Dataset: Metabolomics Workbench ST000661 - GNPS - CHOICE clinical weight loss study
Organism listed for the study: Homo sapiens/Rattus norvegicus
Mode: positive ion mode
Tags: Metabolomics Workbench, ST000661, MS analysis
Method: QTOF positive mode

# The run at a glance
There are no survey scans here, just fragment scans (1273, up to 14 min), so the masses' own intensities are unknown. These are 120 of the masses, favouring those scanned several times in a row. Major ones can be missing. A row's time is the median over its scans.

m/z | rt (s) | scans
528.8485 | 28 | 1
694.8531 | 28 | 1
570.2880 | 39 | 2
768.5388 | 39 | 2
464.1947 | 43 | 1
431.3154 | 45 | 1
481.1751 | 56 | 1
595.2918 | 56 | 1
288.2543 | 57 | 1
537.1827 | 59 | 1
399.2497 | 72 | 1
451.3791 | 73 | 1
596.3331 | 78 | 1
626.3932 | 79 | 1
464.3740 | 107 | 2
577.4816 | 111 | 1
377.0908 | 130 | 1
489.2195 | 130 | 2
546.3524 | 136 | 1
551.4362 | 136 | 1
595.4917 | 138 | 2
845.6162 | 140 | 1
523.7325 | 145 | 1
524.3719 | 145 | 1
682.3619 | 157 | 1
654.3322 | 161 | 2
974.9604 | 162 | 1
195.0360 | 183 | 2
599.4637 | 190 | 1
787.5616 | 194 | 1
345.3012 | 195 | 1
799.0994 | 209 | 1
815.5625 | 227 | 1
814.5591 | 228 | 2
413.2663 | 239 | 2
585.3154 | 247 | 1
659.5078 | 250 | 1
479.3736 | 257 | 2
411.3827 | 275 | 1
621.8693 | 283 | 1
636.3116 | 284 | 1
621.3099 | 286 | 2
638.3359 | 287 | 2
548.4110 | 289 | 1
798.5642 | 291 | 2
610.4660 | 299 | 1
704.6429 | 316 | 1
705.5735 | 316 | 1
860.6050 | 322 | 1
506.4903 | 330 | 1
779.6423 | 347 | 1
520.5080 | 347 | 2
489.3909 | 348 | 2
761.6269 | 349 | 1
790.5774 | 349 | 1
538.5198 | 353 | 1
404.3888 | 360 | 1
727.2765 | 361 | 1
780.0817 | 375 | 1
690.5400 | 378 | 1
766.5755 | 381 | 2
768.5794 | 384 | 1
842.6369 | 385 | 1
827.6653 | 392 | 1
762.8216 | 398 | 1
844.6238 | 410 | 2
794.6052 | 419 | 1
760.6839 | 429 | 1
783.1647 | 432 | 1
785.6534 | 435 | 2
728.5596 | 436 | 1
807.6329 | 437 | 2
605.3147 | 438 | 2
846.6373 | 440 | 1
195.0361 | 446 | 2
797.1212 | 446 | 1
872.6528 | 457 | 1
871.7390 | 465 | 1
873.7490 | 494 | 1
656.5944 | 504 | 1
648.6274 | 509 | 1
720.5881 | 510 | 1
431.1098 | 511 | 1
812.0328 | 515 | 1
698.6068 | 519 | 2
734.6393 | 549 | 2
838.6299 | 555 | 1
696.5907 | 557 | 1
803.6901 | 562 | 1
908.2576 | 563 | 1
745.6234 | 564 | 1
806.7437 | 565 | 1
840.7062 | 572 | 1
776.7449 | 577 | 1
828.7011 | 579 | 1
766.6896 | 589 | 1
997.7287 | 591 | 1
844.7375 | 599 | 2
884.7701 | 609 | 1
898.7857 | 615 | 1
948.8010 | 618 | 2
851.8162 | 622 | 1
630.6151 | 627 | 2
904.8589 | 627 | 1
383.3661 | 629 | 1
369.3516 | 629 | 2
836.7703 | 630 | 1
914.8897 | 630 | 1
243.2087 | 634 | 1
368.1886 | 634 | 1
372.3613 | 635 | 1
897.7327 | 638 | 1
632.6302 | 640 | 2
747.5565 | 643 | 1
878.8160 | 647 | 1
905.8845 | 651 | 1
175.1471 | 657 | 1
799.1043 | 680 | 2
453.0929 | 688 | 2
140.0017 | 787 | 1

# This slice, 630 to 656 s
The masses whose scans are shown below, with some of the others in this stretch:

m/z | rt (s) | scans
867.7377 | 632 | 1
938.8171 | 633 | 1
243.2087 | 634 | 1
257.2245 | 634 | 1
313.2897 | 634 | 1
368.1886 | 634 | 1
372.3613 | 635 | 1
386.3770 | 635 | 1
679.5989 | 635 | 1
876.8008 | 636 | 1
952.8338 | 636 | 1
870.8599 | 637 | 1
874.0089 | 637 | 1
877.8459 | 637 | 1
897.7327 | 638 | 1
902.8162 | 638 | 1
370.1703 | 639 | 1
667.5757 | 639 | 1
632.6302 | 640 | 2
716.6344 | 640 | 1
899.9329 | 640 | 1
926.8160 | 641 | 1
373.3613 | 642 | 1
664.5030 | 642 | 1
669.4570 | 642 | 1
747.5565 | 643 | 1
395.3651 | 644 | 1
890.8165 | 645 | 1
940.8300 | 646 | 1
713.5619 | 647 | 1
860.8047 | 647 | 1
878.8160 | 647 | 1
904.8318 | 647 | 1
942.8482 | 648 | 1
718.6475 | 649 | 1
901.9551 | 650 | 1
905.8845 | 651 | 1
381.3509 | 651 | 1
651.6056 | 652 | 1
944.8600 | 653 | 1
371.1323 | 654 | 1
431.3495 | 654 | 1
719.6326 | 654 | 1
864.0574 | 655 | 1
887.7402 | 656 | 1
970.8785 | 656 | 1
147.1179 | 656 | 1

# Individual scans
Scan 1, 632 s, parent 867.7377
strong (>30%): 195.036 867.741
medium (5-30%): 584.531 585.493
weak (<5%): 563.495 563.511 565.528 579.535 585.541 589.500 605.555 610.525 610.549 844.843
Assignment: The ion is C54H100NaO6+. This ion alone may not settle the call.

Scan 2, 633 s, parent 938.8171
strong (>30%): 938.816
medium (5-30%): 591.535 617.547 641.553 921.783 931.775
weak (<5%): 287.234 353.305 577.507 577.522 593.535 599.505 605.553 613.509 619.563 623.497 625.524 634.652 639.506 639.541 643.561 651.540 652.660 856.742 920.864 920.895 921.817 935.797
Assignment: Best ion formula, uncertain: C60H108NO6+.

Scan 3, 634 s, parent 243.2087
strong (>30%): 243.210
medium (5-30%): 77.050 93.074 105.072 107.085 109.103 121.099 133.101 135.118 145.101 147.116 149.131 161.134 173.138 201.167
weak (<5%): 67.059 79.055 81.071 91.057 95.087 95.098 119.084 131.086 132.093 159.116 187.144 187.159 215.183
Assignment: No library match. No confident formula. Fragments with one fitting formula: 145.101 C11H13+, 135.118 C10H15+, 133.101 C10H13+, 107.085 C8H11+, 81.071 C6H9+, 79.055 C6H7+.

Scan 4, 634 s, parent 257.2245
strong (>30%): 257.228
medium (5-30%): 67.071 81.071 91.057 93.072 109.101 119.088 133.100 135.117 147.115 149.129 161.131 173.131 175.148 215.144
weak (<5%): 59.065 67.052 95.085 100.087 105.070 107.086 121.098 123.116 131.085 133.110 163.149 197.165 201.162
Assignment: Tentatively Androstane-3,17-diol, CC12CCC3C(CCC4CC(O)CCC43C)C1CCC2O (C19H32O2, [M+H-2H2O]+).

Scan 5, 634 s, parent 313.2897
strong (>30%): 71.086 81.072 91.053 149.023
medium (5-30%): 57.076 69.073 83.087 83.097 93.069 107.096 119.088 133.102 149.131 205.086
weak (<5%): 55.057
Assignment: Best ion formula, uncertain: C23H37+. This scan alone may not settle the call.

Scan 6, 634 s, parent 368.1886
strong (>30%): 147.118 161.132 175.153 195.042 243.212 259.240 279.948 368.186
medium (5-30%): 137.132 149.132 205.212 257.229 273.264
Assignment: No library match. No confident formula. Fragments with one fitting formula: 149.132 C11H17+, 147.118 C11H15+, 137.132 C10H17+.

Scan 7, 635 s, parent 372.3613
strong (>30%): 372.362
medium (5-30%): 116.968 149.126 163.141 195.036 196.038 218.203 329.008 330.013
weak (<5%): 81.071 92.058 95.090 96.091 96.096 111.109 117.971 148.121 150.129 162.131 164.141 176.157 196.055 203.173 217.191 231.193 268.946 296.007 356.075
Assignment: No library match. No confident formula. Fragments with one fitting formula: 150.129 C10H16N+.

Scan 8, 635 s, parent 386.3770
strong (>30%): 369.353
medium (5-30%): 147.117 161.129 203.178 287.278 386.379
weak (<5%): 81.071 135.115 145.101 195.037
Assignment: The ion is C27H48N+. This scan alone may not settle the call.
Annotated peaks: m/z 147.117 C11H15+; m/z 369.353 C27H45+; m/z 386.379 C27H48N+ (precursor)

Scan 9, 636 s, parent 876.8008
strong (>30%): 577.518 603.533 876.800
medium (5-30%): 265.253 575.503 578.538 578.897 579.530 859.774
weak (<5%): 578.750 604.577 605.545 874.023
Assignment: Lipid: TG 52:2 (C55H102O6, [M+NH4]+). Only the total of carbons and double bonds is known.
Annotated peaks: m/z 265.253 C18H33O+; m/z 575.503 C37H67O4+; m/z 577.518 C37H69O4+; m/z 603.533 C39H71O4+; m/z 859.774 C55H103O6+; m/z 876.800 C55H106NO6+ (precursor)

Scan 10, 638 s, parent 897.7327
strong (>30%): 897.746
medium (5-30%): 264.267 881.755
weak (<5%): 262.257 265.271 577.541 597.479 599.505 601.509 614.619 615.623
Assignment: Appears at about the same time as scan 9, and the two masses fit one molecule, C55H102O6, as [M+NH4]+ there and [M+K]+ here. The ion is then C55H102KO6+.

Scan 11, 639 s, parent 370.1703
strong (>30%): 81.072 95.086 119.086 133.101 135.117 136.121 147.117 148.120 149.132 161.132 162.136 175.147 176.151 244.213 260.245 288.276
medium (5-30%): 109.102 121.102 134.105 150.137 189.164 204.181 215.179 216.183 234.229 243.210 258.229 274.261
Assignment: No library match. No confident formula. Fragments with one fitting formula: 161.132 C12H17+, 149.132 C11H17+, 147.117 C11H15+, 135.117 C10H15+, 133.101 C10H13+, 121.102 C9H13+, 119.086 C9H11+, 95.086 C7H11+.

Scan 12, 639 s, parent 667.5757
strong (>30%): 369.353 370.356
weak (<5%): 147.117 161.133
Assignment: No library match. Formula candidates: C43H75N2O3+, score 0.08.

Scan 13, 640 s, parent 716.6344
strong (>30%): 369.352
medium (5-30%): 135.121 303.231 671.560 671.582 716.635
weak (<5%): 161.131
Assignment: Level 3: CE 22:5 | C49H78O2 | [M+NH4]+.
Annotated peaks: m/z 303.231 C20H31O2+; m/z 369.352 C27H45+; m/z 716.635 C49H82NO2+ (precursor)

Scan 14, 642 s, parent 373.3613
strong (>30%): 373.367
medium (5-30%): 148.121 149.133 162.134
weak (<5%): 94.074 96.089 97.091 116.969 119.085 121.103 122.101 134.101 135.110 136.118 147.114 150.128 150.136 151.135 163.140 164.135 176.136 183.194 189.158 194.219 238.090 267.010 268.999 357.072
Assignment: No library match. No confident formula. Fragments with one fitting formula: 150.128 C10H16N+, 149.133 C11H17+, 119.085 C9H11+.

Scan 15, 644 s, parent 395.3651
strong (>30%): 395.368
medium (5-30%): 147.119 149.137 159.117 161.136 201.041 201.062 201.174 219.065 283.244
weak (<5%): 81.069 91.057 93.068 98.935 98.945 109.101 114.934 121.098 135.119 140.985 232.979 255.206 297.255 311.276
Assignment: Best ion formula, uncertain: C27H48Na+.

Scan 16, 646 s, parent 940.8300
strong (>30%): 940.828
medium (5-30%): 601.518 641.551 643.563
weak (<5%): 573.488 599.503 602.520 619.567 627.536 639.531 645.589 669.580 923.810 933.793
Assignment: Level 3: TG 57:5 | C60H106O6 | [M+NH4]+. Sum composition; the individual chains are not resolved.
Annotated peaks: m/z 573.488 C37H65O4+; m/z 599.503 C39H67O4+; m/z 601.518 C39H69O4+; m/z 619.567 C40H75O4+; m/z 641.551 C42H73O4+; m/z 643.563 C42H75O4+; m/z 669.580 C44H77O4+; m/z 923.810 C60H107O6+; m/z 940.828 C60H110NO6+ (precursor)

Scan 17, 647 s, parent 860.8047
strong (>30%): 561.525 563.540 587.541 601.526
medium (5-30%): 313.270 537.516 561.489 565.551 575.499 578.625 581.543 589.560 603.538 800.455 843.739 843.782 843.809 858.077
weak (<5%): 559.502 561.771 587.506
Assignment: C55H106NO5+; most likely C55H102O5 as [M+NH4]+. No structure assigned.
Annotated peaks: m/z 561.489 C36H65O4+; m/z 561.525 C37H69O3+; m/z 563.540 C37H71O3+; m/z 578.625 C39H80NO+; m/z 587.541 C39H71O3+; m/z 603.538 C39H71O4+; m/z 843.782 C55H103O5+

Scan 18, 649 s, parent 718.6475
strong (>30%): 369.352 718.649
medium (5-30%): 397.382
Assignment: [M+NH4]+ of CE 22:4, C49H80O2 (rule-based lipid annotation).
Annotated peaks: m/z 369.352 C27H45+; m/z 397.382 C29H49+; m/z 718.649 C49H84NO2+ (precursor)

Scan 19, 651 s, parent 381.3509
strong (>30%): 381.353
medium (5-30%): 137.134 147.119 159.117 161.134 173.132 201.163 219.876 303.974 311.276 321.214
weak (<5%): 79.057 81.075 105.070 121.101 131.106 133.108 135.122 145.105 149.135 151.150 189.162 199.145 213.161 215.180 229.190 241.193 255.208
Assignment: Best ion formula, uncertain: C28H45+.

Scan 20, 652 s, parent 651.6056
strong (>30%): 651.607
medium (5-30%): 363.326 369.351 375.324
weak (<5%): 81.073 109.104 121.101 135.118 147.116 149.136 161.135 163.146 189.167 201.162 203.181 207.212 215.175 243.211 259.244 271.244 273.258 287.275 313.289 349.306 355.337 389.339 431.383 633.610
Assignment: A weak lead: CE 18:1, C45H78O2, [M+H]+. This scan alone may not settle the call.
Annotated peaks: m/z 243.211 C18H27+; m/z 273.258 C20H33+; m/z 287.275 C21H35+; m/z 363.326 C24H43O2+; m/z 369.351 C27H45+; m/z 651.607 C45H79O2+ (precursor)

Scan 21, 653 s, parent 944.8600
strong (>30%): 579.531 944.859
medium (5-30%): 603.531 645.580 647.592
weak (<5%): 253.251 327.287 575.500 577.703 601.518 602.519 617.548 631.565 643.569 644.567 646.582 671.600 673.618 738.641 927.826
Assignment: Best ion formula, uncertain: C60H112NO6+. The selected precursor is its M+2 isotope peak.

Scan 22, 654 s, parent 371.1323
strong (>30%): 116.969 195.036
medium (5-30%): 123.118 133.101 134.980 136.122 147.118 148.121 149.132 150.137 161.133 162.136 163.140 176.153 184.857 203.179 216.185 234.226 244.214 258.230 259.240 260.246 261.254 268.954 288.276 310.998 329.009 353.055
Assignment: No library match. No confident formula. Fragments with one fitting formula: 161.133 C12H17+, 149.132 C11H17+, 147.118 C11H15+, 133.101 C10H13+.

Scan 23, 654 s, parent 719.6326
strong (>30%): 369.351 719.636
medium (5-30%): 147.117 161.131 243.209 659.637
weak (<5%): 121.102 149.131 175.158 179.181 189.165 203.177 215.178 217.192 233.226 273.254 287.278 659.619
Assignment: Tentatively CCCCCc1oc(CCCCCCCCCCC(=O)OC2CCC3(C)C(=CCC4C3CCC3(C)C(C(C)CCCC(C)C)CCC43)C2)c(C)c1C or a related isomer (C49H82O3, [M+H]+). This scan alone may not settle the call.
Annotated peaks: m/z 147.117 C11H15+; m/z 189.165 C14H21+; m/z 215.178 C16H23+; m/z 369.351 C27H45+; m/z 719.636 C49H83O3+ (precursor)
Ranked candidates for C49H82O3 [M+H]+: CCCCCc1oc(CCCCCCCCCCC(=O)OC2CCC3(C)C(=CCC4C3CCC3(C)C(C(C)CCCC(C)C)CCC43)C2)c(C)c1C (15%); CCCc1oc(CCCCCCCCCCCCC(=O)OC2CCC3(C)C(=CCC4C3CCC3(C)C(C(C)CCCC(C)C)CCC43)C2)c(C)c1C (11%); none of these (74%)

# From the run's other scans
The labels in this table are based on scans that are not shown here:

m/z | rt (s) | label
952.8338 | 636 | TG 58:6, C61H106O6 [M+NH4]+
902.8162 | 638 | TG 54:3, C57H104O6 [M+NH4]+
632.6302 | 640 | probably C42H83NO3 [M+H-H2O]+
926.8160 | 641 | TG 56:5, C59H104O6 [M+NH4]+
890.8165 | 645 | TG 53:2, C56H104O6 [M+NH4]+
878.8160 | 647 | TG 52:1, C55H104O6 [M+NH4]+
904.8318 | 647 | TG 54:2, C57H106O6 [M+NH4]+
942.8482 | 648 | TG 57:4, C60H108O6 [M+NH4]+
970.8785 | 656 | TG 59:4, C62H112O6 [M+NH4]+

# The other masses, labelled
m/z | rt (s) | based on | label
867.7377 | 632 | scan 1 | probably C54H100NaO6+
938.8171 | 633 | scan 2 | tentatively C60H108NO6+
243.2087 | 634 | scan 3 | unknown
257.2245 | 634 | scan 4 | tentatively Androstane-3,17-diol, C19H32O2 [M+H-2H2O]+
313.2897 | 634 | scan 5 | tentatively C23H37+
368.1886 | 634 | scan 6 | unknown
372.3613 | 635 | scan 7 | unknown
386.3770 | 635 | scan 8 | probably C27H48N+
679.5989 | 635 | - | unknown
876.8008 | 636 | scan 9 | TG 52:2, C55H102O6 [M+NH4]+
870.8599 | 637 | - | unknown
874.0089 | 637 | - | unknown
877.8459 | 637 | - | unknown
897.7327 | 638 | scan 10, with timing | probably [M+K]+ of the molecule that gives 876.8008 (TG 52:2)
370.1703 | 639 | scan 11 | unknown
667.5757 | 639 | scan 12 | unknown
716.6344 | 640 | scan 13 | CE 22:5, C49H78O2 [M+NH4]+
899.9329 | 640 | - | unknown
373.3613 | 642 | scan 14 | unknown
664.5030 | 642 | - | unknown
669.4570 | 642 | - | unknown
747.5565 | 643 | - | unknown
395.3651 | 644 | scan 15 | tentatively C27H48Na+
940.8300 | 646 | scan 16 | TG 57:5, C60H106O6 [M+NH4]+
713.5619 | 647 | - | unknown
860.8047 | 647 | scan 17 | probably C55H102O5 [M+NH4]+
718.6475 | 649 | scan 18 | CE 22:4, C49H80O2 [M+NH4]+
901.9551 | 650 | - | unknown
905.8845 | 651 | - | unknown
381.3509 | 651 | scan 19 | tentatively C28H45+
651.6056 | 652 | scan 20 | tentatively CE 18:1, C45H78O2 [M+H]+
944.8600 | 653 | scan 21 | perhaps an isotope peak of C60H112NO6+
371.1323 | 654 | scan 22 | unknown
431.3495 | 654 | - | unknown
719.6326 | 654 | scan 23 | tentatively CCCCCc1oc(CCCCCCCCCCC(=O)OC2CCC3(C)C(=CCC4C3CCC3(C)C(C(C)CCCC(C)C)CCC43)C2)c(C)c1C or an isomer, C49H82O3 [M+H]+
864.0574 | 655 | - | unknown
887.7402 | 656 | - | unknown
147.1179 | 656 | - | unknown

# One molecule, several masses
- At 636 s, 2 masses probably come from one molecule, TG 52:2 (C55H102O6): 876.8008 [M+NH4]+ and 897.7327 [M+K]+.